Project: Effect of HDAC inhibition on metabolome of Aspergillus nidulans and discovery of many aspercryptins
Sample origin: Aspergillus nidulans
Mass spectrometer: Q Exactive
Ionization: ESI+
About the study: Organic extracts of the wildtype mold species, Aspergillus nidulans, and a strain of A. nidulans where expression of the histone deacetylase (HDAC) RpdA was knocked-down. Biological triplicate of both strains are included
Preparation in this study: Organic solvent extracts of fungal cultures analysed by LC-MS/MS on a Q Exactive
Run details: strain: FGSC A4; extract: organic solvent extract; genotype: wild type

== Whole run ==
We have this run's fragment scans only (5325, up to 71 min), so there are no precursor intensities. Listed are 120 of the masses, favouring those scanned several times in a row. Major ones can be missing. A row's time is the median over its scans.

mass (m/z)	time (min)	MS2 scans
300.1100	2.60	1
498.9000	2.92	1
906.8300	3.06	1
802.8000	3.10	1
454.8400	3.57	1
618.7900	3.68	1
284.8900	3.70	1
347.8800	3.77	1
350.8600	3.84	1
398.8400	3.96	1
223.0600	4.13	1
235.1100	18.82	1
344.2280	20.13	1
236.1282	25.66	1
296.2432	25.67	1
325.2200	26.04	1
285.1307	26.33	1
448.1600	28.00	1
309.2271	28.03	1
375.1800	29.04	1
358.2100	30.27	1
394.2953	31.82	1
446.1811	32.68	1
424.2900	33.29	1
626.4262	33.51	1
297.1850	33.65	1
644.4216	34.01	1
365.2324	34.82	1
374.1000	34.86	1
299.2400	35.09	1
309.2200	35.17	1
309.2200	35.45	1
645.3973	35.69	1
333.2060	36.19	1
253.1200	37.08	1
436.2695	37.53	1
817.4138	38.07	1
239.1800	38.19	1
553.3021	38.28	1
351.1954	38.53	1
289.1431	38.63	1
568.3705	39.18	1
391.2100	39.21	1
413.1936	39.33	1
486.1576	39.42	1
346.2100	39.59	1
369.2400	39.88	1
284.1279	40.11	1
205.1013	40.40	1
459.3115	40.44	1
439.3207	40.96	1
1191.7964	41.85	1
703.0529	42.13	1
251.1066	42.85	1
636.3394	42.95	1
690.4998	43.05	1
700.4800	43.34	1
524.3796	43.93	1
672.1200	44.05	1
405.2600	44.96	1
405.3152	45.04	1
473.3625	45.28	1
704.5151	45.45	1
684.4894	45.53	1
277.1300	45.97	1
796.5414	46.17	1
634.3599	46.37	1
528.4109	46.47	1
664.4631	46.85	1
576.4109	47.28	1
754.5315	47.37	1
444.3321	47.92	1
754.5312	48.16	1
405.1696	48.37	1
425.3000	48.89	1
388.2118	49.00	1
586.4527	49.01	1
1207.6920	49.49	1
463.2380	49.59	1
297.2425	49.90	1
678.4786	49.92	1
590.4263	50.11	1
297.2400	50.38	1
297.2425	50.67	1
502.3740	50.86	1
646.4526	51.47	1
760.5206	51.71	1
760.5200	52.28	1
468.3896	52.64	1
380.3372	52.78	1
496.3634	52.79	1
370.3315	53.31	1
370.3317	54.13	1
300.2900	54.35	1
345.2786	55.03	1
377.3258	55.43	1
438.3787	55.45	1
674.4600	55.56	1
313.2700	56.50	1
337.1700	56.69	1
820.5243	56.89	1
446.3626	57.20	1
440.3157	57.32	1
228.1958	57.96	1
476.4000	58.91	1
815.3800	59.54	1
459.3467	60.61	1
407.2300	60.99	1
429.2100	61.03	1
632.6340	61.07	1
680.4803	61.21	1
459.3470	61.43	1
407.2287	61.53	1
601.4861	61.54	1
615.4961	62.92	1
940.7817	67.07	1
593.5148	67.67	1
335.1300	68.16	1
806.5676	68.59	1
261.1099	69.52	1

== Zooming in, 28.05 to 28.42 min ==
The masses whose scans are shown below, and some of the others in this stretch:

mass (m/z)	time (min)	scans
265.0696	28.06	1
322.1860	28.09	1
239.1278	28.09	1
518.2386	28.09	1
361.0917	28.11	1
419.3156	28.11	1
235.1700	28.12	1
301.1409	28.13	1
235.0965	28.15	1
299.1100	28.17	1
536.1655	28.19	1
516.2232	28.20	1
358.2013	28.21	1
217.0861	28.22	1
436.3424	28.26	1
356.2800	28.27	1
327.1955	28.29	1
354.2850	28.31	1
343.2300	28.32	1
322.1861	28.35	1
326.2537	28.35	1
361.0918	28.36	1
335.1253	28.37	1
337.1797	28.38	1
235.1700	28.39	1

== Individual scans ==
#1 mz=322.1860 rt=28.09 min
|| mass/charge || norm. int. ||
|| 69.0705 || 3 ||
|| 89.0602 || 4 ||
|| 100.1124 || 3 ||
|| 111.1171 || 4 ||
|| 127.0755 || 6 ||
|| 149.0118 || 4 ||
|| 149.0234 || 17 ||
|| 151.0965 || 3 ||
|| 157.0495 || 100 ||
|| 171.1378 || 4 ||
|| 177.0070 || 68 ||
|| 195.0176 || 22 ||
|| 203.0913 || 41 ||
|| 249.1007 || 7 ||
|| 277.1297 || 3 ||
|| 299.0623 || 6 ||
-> C14H28NO7+; most likely C14H24O7 as [M+NH4]+. No structure assigned. A better scan would help confirm this. Estimated probability 0.77.
Fragment ions:
  203.0913 = C9H15O5+ (C5H13NO2 lost)
  171.1378 = C10H19O2+ (C4H9NO5 lost)
  157.0495 = C7H9O4+
  149.0234 = C8H5O3+
  127.0755 = C7H11O2+ (C7H17NO5 lost)
  111.1171 = C8H15+
Candidates for C14H24O7 [M+NH4]+, with the chance of each:
  diethyl 2-(diethoxymethyl)-3-formylbutanedioate, CCOC(=O)C(C=O)C(C(=O)OCC)C(OCC)OCC 0.04
  triethyl 2-ethoxypropane-1,2,3-tricarboxylate, CCOC(=O)CC(CC(=O)OCC)(OCC)C(=O)OCC 0.03
  CCOC(=O)CC(O)(CC(=O)OC(C)(C)C)C(=O)OCC (in silico) 0.03
  something else 0.90

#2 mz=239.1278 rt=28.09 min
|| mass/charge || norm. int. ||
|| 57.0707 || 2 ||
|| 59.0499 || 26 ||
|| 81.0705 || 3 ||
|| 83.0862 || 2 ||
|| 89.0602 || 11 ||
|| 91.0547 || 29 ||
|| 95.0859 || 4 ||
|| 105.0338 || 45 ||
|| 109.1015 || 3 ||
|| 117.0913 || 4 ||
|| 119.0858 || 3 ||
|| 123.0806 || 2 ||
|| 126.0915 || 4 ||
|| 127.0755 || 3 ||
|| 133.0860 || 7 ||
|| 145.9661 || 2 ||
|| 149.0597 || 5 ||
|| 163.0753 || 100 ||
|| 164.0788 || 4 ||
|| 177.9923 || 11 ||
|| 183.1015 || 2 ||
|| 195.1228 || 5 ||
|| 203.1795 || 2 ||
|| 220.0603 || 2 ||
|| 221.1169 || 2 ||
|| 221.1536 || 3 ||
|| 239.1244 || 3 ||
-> C13H19O4+; most likely C13H18O4 as [M+H]+. No structure assigned. Estimated probability 1.00. Class: Benzene and substituted derivatives.
Fragment ions:
  163.0753 = C10H11O2+ (C3H8O2 lost)
  149.0597 = C9H9O2+ (C4H10O2 lost)
  133.0860 = C6H13O3+ (C7H6O lost)
  105.0338 = C7H5O+ (C6H14O3 lost)
  91.0547 = C7H7+ (C6H12O4 lost)
  89.0602 = C4H9O2+ (C9H10O2 lost)
  59.0499 = C3H7O+ (C10H12O3 lost)

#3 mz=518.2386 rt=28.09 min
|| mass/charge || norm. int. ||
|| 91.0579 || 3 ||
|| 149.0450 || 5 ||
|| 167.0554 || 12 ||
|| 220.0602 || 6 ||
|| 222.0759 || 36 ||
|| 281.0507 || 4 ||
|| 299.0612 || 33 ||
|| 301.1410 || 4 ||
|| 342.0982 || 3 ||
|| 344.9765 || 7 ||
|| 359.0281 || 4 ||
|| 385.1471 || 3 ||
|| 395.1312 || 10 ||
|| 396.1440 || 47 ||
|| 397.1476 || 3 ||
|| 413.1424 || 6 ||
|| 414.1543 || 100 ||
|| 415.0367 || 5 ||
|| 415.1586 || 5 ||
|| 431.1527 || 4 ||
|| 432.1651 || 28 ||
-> C27H36NO9+; most likely C27H35NO9 as [M+H]+. No structure assigned.

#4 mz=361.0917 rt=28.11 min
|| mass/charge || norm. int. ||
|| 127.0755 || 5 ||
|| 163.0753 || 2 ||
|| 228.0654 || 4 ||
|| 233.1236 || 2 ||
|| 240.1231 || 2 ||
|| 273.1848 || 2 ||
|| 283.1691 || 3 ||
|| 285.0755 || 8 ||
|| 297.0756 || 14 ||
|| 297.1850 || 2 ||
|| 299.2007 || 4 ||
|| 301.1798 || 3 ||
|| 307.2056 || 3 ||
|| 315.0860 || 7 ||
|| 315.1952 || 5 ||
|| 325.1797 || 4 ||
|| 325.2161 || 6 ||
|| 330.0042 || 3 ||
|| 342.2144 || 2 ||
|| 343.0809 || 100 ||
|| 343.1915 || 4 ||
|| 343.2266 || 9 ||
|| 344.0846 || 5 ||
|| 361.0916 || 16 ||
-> C18H17O8+; most likely C18H16O8 as [M+H]+. No structure assigned. Estimated probability 0.95.
Fragment ions:
  361.0916 = C18H17O8+ precursor
  343.0809 = C18H15O7+ (H2O lost)
  315.0860 = C17H15O6+ (CH2O2 lost)
  297.0756 = C17H13O5+ (CH2O2 + H2O lost)
  285.0755 = C16H13O5+ (C2H4O3 lost)
  127.0755 = C7H11O2+
Candidates for C18H16O8 [M+H]+, with the chance of each:
  versiconol, O=C1c2cc(O)cc(O)c2C(=O)c2c1cc(O)c(C(CO)CCO)c2O 0.13
  Cc1cc(O)c(C=O)c2c1COc1c(CO)c(O)c3c(c1O2)C(O)OC3 0.08
  something else 0.79

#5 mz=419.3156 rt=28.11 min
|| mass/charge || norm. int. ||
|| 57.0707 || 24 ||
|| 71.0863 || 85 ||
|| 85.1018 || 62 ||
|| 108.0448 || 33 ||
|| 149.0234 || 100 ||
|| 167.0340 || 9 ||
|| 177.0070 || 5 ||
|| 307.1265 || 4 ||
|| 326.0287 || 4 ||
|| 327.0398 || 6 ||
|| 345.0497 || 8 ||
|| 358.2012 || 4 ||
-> C26H43O4+; most likely C26H42O4 as [M+H]+. No structure assigned. Estimated probability 0.96. Class: Benzene and substituted derivatives.
Fragment ions:
  167.0340 = C8H7O4+
  149.0234 = C8H5O3+
  85.1018 = C6H13+
  71.0863 = C5H11+
  57.0707 = C4H9+

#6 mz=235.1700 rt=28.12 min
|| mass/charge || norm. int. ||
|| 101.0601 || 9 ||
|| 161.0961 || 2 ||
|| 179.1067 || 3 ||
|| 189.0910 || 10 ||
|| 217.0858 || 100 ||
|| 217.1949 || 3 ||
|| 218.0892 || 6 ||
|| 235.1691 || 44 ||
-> Ion formula probably C15H23O2+. Much of the strong signal is not assigned to this ion.

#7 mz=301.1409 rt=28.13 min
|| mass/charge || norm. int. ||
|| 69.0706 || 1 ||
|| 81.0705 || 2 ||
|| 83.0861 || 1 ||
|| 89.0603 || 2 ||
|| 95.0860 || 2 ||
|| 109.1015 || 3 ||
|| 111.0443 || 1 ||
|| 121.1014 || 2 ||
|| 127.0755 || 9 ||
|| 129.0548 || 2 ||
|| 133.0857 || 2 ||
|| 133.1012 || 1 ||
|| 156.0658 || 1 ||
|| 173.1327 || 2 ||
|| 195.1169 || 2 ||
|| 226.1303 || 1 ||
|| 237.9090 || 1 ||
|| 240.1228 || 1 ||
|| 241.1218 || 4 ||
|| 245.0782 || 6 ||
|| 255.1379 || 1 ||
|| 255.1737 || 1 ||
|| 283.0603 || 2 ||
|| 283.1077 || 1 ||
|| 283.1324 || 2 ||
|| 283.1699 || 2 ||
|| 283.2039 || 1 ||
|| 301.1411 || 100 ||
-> C16H22NaO4+; most likely C16H22O4 as [M+Na]+. No structure assigned. Estimated probability 0.92.
Fragment ions:
  301.1411 = C16H22NaO4+ precursor
  283.1324 = C16H20NaO3+ (H2O lost)
  245.0782 = C12H14NaO4+ (C4H8 lost)
  195.1169 = C15H15+
  173.1327 = C13H17+ (C3H5NaO4 lost)
  133.1012 = C10H13+ (C6H9NaO4 lost)
  129.0548 = C6H9O3+ (C10H13NaO lost)
  127.0755 = C7H11O2+ (C9H11NaO2 lost)
  121.1014 = C9H13+ (C7H9NaO4 lost)
  111.0443 = C6H7O2+ (C10H15NaO2 lost)
  109.1015 = C8H13+ (C8H9NaO4 lost)
  95.0860 = C7H11+
  83.0861 = C6H11+
  81.0705 = C6H9+
  69.0706 = C5H9+

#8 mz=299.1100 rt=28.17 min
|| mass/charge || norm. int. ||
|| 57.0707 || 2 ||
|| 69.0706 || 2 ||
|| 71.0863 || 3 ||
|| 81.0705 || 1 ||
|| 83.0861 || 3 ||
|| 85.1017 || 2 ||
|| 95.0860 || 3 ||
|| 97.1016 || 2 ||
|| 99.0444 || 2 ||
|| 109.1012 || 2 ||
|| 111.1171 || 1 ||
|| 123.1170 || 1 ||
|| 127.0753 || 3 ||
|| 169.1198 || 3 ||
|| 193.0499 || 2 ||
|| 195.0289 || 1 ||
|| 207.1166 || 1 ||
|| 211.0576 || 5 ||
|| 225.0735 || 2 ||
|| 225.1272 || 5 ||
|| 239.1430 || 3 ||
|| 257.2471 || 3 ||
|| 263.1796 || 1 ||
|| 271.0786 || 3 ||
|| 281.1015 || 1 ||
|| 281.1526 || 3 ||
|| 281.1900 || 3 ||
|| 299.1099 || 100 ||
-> Ion formula probably C12H20NaO7+. Estimated probability 0.69.
Fragment ions:
  299.1099 = C12H20NaO7+ precursor
  271.0786 = C10H16NaO7+ (C2H4 lost)
  225.0735 = C9H14NaO5+ (C3H6O2 lost)
  211.0576 = C8H12NaO5+ (C4H8O2 lost)
  193.0499 = C10H9O4+
  169.1198 = C8H18NaO2+ (C4H2O5 lost)
  127.0753 = C7H11O2+ (C5H9NaO5 lost)
  123.1170 = C9H15+ (C3H5NaO7 lost)
  111.1171 = C8H15+ (C4H5NaO7 lost)
  109.1012 = C8H13+ (C4H7NaO7 lost)
  99.0444 = C5H7O2+
  97.1016 = C7H13+
  95.0860 = C7H11+
  85.1017 = C6H13+
  83.0861 = C6H11+
  81.0705 = C6H9+
  71.0863 = C5H11+
  69.0706 = C5H9+
  57.0707 = C4H9+
Candidates for C12H20O7 [M+Na]+, with the chance of each:
  Triethyl citrate, CCOC(=O)CC(O)(CC(=O)OCC)C(=O)OCC 0.10
  something else 0.90

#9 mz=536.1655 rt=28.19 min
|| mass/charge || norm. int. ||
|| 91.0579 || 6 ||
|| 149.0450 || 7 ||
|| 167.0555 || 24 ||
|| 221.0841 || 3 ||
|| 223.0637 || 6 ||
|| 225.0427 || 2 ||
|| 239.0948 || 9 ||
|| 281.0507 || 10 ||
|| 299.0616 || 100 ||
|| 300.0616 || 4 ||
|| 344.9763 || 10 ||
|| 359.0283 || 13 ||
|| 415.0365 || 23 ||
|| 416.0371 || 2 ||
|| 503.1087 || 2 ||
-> Reads as siloxane background ion. Estimated probability 0.95.

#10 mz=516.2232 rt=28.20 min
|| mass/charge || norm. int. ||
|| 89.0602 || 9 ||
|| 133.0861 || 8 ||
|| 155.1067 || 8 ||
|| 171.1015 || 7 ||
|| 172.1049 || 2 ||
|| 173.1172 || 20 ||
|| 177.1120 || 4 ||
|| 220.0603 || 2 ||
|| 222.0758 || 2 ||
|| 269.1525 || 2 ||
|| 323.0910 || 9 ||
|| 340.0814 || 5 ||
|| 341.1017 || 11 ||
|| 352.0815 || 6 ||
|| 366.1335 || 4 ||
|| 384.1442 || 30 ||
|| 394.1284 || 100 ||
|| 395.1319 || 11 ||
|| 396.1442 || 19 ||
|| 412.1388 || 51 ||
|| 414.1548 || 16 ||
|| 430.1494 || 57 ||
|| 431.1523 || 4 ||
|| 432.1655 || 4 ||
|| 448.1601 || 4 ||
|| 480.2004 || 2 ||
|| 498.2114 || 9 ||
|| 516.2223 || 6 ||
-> Ion formula probably C27H34NO9+. Estimated probability 0.88.
Fragment ions:
  516.2223 = C27H34NO9+ precursor
  448.1601 = C22H26NO9+ (C5H8 lost)
  432.1655 = C22H26NO8+ (C5H8O lost)
  430.1494 = C22H24NO8+ (C5H10O lost)
  414.1548 = C22H24NO7+ (C5H10O2 lost)
  412.1388 = C22H22NO7+ (C5H12O2 lost)
  396.1442 = C22H22NO6+ (C5H12O3 lost)
  394.1284 = C19H22O9+•
  384.1442 = C21H22NO6+ (C6H12O3 lost)
  366.1335 = C21H20NO5+ (C6H14O4 lost)
  341.1017 = C19H17O6+ (C8H17NO3 lost)
  340.0814 = C18H14NO6+ (C9H20O3 lost)
  177.1120 = C8H17O4+
  173.1172 = C9H17O3+
  171.1015 = C9H15O3+
  155.1067 = C9H15O2+
  133.0861 = C6H13O3+
  89.0602 = C4H9O2+

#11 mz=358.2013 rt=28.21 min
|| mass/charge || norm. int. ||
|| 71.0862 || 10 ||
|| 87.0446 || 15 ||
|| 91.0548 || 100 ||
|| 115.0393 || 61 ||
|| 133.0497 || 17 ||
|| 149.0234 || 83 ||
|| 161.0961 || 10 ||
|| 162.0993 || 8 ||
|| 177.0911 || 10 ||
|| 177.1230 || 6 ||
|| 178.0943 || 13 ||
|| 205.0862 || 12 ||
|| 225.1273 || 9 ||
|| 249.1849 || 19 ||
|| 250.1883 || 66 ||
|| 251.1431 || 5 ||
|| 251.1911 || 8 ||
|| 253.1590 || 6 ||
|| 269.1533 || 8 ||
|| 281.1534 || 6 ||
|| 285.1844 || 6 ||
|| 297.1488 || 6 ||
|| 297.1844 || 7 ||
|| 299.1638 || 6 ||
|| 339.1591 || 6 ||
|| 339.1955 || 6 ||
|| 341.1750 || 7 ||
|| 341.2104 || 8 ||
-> C21H28NO4+; most likely C21H24O4 as [M+NH4]+. No structure assigned. Estimated probability 0.83.
Fragment ions:
  341.1750 = C21H25O4+ (NH3 lost)
  297.1488 = C19H21O3+ (C2H7NO lost)
  281.1534 = C19H21O2+ (C2H7NO2 lost)
  253.1590 = C18H21O+ (C3H7NO3 lost)
  251.1431 = C18H19O+ (C3H9NO3 lost)
  249.1849 = C16H25O2+ (C5H3NO2 lost)
  225.1273 = C16H17O+ (C5H11NO3 lost)
  205.0862 = C12H13O3+ (C9H15NO lost)
  177.0911 = C11H13O2+ (C10H15NO2 lost)
  161.0961 = C11H13O+ (C10H15NO3 lost)
  149.0234 = C8H5O3+
  133.0497 = C5H9O4+
  115.0393 = C5H7O3+
  91.0548 = C7H7+
  87.0446 = C4H7O2+
  71.0862 = C5H11+

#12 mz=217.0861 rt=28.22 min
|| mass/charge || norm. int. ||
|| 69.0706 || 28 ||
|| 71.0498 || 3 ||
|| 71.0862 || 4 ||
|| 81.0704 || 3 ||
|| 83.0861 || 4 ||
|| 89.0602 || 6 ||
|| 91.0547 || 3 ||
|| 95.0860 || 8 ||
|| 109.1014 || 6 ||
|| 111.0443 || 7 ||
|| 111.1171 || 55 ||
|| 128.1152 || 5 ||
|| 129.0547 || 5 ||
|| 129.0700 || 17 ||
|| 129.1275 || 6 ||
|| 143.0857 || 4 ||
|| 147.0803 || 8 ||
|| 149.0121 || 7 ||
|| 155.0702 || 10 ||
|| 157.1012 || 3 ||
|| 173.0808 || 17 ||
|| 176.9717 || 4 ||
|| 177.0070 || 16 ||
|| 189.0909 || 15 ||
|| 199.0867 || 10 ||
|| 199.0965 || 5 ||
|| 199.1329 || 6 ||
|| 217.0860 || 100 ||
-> Ion formula probably C13H13O3+. This spectrum alone may not be enough to confirm it.

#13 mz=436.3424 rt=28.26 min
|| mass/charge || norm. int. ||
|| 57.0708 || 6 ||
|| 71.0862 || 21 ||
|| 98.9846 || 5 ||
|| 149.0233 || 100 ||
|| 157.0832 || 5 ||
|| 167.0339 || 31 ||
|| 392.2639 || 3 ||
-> C26H46NO4+; most likely C26H42O4 as [M+NH4]+. No structure assigned. Estimated probability 0.92.
Fragment ions:
  167.0339 = C8H7O4+
  149.0233 = C8H5O3+
  71.0862 = C5H11+
  57.0708 = C4H9+
Candidates for C26H42O4 [M+NH4]+, with the chance of each:
  Dinonyl phthalate, CCCCCCCCCOC(=O)c1ccccc1C(=O)OCCCCCCCCC 0.11
  Octyl decyl phthalate, CCCCCCCCCCOC(=O)c1ccccc1C(=O)OCCCCCCCC 0.05
  1-O-heptyl 2-O-undecyl benzene-1,2-dicarboxylate, CCCCCCCCCCCOC(=O)c1ccccc1C(=O)OCCCCCCC 0.04
  bis(2-ethylheptyl) benzene-1,2-dicarboxylate, CCCCCC(CC)COC(=O)c1ccccc1C(=O)OCC(CC)CCCCC 0.03
  something else 0.77

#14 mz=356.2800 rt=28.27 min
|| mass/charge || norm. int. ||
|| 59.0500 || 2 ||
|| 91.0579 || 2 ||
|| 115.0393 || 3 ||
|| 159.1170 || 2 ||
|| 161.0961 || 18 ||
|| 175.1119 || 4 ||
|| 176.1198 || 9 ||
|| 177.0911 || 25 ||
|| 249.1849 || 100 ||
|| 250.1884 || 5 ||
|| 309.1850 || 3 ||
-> C20H38NO4+; most likely C20H34O4 as [M+NH4]+. No structure assigned. Much of the strong signal is not assigned to this ion.

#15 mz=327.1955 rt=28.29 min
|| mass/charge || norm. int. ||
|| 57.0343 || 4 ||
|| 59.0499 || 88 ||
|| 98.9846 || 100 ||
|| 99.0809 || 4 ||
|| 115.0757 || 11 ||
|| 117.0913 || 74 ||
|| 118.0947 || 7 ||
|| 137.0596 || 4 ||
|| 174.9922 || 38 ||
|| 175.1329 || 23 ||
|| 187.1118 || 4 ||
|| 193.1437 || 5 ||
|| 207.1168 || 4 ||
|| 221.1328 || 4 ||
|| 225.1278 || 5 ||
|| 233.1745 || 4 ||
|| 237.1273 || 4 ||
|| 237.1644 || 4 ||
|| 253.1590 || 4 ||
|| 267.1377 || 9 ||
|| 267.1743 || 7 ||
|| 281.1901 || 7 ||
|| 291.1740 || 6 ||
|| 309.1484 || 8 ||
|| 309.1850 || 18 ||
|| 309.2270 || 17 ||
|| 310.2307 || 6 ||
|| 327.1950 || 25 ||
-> Ion formula C21H27O3+; adduct and structure open. Estimated probability 1.00.
Fragment ions:
  327.1950 = C21H27O3+ precursor
  309.1850 = C21H25O2+ (H2O lost)
  281.1901 = C20H25O+ (CH2O2 lost)
  267.1743 = C19H23O+ (C2H4O2 lost)
  253.1590 = C18H21O+ (C3H6O2 lost)
  237.1644 = C18H21+ (C3H6O3 lost)
  225.1278 = C16H17O+ (C5H10O2 lost)
  221.1328 = C17H17+ (C4H10O3 lost)
  207.1168 = C16H15+ (C5H12O3 lost)
  187.1118 = C13H15O+ (C8H12O2 lost)
  175.1329 = C9H19O3+ (C12H8 lost)
  137.0596 = C8H9O2+ (C13H18O lost)
  117.0913 = C6H13O2+
  115.0757 = C6H11O2+
  59.0499 = C3H7O+
  57.0343 = C3H5O+

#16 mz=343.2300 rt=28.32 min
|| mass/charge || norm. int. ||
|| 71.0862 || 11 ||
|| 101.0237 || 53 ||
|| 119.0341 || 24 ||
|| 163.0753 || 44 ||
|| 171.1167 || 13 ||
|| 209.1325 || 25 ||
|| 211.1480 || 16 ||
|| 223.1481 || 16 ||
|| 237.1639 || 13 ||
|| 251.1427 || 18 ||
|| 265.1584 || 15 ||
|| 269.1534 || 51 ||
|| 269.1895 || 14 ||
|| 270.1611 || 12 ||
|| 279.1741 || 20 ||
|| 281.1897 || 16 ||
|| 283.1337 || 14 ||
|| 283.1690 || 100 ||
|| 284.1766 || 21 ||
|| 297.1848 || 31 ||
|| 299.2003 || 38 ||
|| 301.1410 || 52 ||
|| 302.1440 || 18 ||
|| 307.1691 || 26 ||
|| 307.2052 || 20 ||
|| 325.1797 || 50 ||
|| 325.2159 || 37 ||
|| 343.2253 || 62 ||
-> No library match. No formula scored well. Low-mass fragments fit 119.0341 C4H7O4+, 101.0237 C4H5O3+, 71.0862 C5H11+.

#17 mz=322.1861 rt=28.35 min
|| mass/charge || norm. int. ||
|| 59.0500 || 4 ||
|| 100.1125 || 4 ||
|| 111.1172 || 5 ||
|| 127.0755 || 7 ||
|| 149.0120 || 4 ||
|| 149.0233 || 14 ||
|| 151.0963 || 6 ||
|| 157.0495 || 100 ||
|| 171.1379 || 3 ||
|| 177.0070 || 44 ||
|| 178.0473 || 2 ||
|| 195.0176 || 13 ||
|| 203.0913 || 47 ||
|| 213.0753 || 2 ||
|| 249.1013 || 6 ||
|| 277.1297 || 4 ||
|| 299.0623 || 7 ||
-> C14H28NO7+; most likely C14H24O7 as [M+NH4]+. No structure assigned. Estimated probability 0.85.
Fragment ions:
  203.0913 = C9H15O5+ (C5H13NO2 lost)
  157.0495 = C7H9O4+
  151.0963 = C6H15O4+ (C8H13NO3 lost)
  149.0233 = C8H5O3+
  127.0755 = C7H11O2+ (C7H17NO5 lost)
  111.1172 = C8H15+
Candidates for C14H24O7 [M+NH4]+, with the chance of each:
  CCCCOC(=O)CC(O)(CC(=O)OCC)C(=O)OCC 0.08
  triethyl 2-ethoxypropane-1,2,3-tricarboxylate, CCOC(=O)CC(CC(=O)OCC)(OCC)C(=O)OCC 0.07
  diethyl 2-(diethoxymethyl)-3-formylbutanedioate, CCOC(=O)C(C=O)C(C(=O)OCC)C(OCC)OCC 0.05
  something else 0.80

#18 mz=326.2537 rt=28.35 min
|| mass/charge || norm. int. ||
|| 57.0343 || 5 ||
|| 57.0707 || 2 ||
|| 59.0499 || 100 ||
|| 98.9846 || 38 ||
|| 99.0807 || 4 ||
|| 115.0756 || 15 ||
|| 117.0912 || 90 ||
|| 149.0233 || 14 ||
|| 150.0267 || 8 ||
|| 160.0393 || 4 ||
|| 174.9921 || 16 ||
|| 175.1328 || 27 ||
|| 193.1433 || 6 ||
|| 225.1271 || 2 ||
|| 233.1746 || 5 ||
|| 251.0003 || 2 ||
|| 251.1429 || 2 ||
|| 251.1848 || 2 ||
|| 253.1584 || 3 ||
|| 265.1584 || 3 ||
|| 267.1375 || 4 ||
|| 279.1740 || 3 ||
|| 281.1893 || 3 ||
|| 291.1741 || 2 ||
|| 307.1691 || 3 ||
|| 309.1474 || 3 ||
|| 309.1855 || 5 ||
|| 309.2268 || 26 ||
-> [M+NH4]+ of C15H32O6; a weak lead is PPG (5), CC(O)COC(C)COC(C)COC(C)COC(C)CO or something close to it. Estimated probability 0.66.
Fragment ions:
  233.1746 = C12H25O4+
  193.1433 = C9H21O4+ (C6H15NO2 lost)
  175.1328 = C9H19O3+
  117.0912 = C6H13O2+
  115.0756 = C6H11O2+
  59.0499 = C3H7O+
  57.0343 = C3H5O+
Candidates for C15H32O6 [M+NH4]+, with the chance of each:
  PPG (5), CC(O)COC(C)COC(C)COC(C)COC(C)CO 0.37
  OCCCOCCCOCCCOCCCOCCCO 0.22
  something else 0.41

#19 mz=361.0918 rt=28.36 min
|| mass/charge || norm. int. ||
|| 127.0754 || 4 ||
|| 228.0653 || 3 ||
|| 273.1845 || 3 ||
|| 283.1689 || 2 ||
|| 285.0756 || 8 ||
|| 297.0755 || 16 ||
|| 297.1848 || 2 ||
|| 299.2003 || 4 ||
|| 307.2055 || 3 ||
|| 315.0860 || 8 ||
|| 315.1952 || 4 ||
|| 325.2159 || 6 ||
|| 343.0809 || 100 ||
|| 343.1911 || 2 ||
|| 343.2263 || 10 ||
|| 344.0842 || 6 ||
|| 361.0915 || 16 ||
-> C18H17O8+; most likely C18H16O8 as [M+H]+. No structure assigned.

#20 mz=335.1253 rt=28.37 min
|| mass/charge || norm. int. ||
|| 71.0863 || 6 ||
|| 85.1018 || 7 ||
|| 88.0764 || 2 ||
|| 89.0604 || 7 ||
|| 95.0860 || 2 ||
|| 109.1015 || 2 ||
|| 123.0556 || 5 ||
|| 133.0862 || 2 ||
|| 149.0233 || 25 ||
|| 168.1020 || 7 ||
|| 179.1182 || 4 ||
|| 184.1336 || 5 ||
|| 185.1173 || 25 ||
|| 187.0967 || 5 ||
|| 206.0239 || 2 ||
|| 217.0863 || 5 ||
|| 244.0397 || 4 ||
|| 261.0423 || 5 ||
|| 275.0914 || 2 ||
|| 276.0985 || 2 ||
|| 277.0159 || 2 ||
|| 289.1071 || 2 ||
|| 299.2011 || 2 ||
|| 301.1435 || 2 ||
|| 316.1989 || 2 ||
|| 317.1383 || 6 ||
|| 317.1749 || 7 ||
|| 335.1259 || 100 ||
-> Ion formula probably C19H20NaO4+.

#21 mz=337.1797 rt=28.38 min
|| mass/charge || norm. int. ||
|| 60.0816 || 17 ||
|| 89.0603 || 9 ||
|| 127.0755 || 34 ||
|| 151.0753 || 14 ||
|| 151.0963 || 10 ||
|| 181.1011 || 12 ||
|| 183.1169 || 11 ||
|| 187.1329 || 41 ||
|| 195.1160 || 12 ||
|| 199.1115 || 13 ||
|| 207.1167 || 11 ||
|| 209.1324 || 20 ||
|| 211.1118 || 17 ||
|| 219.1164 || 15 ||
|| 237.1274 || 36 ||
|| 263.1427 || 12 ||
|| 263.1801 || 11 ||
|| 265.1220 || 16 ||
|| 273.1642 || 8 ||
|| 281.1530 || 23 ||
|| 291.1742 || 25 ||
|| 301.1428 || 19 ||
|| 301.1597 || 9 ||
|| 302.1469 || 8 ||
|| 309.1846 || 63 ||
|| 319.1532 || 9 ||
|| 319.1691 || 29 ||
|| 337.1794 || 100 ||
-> Ion formula C22H25O3+; adduct and structure open. Estimated probability 0.99.
Fragment ions:
  337.1794 = C22H25O3+ precursor
  319.1691 = C22H23O2+ (H2O lost)
  301.1597 = C22H21O+ (2 H2O lost)
  291.1742 = C21H23O+ (CH2O2 lost)
  273.1642 = C21H21+ (CH2O2 + H2O lost)
  263.1801 = C20H23+ (C2H2O3 lost)
  237.1274 = C17H17O+ (C5H8O2 lost)
  211.1118 = C15H15O+ (C7H10O2 lost)
  209.1324 = C16H17+ (C6H8O3 lost)
  207.1167 = C16H15+ (C6H10O3 lost)
  199.1115 = C14H15O+ (C8H10O2 lost)
  187.1329 = C10H19O3+ (C12H6 lost)
  183.1169 = C14H15+ (C8H10O3 lost)
  181.1011 = C14H13+ (C8H12O3 lost)
  151.0753 = C9H11O2+ (C13H14O lost)
  127.0755 = C7H11O2+

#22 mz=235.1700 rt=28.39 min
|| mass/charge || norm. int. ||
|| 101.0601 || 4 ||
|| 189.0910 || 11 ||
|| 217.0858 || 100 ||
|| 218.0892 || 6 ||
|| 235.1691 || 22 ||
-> Ion formula probably C15H23O2+. Much of the strong signal is not assigned to this ion.

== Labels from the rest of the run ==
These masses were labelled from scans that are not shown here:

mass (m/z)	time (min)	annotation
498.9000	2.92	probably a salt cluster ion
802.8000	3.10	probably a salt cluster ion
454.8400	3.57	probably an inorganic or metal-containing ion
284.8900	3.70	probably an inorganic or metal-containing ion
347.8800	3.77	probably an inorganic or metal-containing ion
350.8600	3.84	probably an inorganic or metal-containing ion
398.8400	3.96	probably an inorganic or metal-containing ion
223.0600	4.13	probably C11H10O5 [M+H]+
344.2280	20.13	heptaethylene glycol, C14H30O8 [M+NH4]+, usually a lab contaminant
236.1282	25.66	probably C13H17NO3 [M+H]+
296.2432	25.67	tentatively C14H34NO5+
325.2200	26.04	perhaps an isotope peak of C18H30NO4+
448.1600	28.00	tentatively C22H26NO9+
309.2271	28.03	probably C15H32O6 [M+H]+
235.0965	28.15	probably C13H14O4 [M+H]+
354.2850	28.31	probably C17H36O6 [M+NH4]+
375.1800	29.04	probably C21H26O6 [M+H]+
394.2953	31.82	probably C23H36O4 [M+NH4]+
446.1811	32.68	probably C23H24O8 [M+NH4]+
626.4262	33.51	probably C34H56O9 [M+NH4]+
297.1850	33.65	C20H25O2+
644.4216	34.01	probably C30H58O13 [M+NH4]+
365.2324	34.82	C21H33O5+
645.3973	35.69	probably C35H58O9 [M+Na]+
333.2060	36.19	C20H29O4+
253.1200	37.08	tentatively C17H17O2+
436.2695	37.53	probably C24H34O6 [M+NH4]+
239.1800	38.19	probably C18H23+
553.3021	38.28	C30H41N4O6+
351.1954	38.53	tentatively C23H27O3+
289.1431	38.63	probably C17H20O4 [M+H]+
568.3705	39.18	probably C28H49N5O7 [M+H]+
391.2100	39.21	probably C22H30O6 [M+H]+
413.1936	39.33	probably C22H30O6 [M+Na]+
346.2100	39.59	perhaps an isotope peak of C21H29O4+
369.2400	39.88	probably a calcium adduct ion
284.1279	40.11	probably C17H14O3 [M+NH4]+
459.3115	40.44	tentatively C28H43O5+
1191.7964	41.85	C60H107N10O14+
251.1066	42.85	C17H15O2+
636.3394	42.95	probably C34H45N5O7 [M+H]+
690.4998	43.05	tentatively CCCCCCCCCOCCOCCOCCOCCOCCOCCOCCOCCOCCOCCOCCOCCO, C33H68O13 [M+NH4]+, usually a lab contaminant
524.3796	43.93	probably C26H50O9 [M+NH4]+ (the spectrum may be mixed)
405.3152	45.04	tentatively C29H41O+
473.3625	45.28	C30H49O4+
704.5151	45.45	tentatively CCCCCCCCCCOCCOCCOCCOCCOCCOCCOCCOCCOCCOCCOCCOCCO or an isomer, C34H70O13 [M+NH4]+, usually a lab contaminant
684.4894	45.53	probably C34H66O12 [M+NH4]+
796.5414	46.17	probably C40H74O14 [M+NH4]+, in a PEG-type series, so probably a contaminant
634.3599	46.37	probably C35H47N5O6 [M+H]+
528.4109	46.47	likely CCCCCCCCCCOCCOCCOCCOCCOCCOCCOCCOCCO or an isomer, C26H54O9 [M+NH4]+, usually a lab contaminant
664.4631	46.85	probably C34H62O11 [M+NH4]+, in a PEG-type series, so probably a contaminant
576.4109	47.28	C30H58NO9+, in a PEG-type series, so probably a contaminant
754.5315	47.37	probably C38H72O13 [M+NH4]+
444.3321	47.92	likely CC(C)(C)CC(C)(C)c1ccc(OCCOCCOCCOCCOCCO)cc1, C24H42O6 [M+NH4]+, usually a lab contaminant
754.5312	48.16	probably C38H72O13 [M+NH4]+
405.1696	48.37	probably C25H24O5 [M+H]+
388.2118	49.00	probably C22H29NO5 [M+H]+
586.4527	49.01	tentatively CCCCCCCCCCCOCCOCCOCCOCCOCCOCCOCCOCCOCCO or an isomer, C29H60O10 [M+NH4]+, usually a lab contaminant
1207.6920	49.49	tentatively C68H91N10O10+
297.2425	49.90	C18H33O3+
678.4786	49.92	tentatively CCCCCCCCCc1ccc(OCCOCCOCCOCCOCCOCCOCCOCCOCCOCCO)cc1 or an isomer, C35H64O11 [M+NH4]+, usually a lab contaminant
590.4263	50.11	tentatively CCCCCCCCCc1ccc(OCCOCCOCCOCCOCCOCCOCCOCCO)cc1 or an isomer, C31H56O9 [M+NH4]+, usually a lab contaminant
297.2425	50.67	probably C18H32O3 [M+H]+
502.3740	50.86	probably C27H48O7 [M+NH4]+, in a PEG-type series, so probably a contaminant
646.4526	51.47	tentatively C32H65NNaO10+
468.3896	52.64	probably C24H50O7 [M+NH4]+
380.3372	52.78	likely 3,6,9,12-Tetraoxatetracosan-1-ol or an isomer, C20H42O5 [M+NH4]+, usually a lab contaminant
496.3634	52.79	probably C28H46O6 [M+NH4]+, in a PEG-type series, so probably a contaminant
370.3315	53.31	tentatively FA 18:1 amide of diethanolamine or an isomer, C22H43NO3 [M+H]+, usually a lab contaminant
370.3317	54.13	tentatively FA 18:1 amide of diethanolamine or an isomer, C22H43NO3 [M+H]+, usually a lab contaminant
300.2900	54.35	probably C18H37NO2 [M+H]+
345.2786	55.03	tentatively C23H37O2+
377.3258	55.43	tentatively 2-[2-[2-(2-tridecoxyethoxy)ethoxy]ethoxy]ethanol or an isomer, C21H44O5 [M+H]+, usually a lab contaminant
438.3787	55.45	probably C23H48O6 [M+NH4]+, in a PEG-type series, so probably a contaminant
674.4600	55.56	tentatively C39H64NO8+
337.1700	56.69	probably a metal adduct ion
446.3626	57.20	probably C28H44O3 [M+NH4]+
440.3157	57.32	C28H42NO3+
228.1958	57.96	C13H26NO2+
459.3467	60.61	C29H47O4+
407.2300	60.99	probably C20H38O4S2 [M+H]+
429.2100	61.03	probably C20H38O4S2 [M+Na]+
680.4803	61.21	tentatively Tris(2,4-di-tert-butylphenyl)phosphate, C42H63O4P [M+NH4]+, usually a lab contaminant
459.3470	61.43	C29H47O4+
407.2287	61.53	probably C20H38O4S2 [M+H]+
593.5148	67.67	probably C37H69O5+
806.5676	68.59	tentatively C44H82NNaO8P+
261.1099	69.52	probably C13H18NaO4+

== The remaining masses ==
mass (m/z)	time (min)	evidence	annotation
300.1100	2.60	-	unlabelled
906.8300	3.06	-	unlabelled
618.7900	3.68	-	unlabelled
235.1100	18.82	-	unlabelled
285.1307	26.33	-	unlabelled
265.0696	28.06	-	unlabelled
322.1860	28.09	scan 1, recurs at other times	probably C14H24O7 [M+NH4]+ (perhaps background, or a peak's tail)
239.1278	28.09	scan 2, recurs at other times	probably C13H18O4 [M+H]+ (perhaps background, or a peak's tail)
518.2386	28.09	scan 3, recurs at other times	probably C27H35NO9 [M+H]+ (perhaps background, or a peak's tail)
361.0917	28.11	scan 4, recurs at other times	probably C18H16O8 [M+H]+ (perhaps background, or a peak's tail)
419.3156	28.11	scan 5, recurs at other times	probably C26H42O4 [M+H]+ (perhaps background, or a peak's tail)
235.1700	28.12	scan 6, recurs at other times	tentatively C15H23O2+ (the spectrum may be mixed) (perhaps background, or a peak's tail)
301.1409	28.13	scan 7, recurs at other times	probably C16H22O4 [M+Na]+ (perhaps background, or a peak's tail)
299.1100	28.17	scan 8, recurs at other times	tentatively C12H20NaO7+ (perhaps background, or a peak's tail)
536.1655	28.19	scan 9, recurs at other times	probably a siloxane background ion (perhaps background, or a peak's tail)
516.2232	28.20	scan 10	tentatively C27H34NO9+
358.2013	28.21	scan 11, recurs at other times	probably C21H24O4 [M+NH4]+ (perhaps background, or a peak's tail)
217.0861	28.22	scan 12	tentatively C13H13O3+
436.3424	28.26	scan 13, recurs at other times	probably C26H42O4 [M+NH4]+ (perhaps background, or a peak's tail)
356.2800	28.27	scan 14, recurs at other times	probably C20H34O4 [M+NH4]+ (the spectrum may be mixed) (perhaps background, or a peak's tail)
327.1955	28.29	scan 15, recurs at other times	C21H27O3+ (perhaps background, or a peak's tail)
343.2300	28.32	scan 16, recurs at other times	unlabelled (perhaps background, or a peak's tail)
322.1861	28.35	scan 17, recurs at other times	probably C14H24O7 [M+NH4]+ (perhaps background, or a peak's tail)
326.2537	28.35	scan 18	tentatively PPG (5) or an isomer, C15H32O6 [M+NH4]+, usually a lab contaminant
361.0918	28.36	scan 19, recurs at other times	probably C18H16O8 [M+H]+ (perhaps background, or a peak's tail)
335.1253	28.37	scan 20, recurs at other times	tentatively C19H20NaO4+ (perhaps background, or a peak's tail)
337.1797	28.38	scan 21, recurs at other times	C22H25O3+ (perhaps background, or a peak's tail)
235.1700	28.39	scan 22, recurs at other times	tentatively C15H23O2+ (the spectrum may be mixed) (perhaps background, or a peak's tail)
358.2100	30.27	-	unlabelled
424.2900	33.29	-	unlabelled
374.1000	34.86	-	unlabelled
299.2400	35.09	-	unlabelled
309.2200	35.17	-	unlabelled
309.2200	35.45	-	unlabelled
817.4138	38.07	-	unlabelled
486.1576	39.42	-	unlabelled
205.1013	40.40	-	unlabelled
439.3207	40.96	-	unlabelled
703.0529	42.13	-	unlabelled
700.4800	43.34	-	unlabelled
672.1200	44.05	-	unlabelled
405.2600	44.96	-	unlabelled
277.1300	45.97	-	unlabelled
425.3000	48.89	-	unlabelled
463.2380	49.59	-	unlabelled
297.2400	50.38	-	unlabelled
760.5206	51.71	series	likely a PEG-type polymer or detergent, in a series 44.026 Da apart in neutral mass
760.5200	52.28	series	likely a PEG-type polymer or detergent, in a series 44.026 Da apart in neutral mass
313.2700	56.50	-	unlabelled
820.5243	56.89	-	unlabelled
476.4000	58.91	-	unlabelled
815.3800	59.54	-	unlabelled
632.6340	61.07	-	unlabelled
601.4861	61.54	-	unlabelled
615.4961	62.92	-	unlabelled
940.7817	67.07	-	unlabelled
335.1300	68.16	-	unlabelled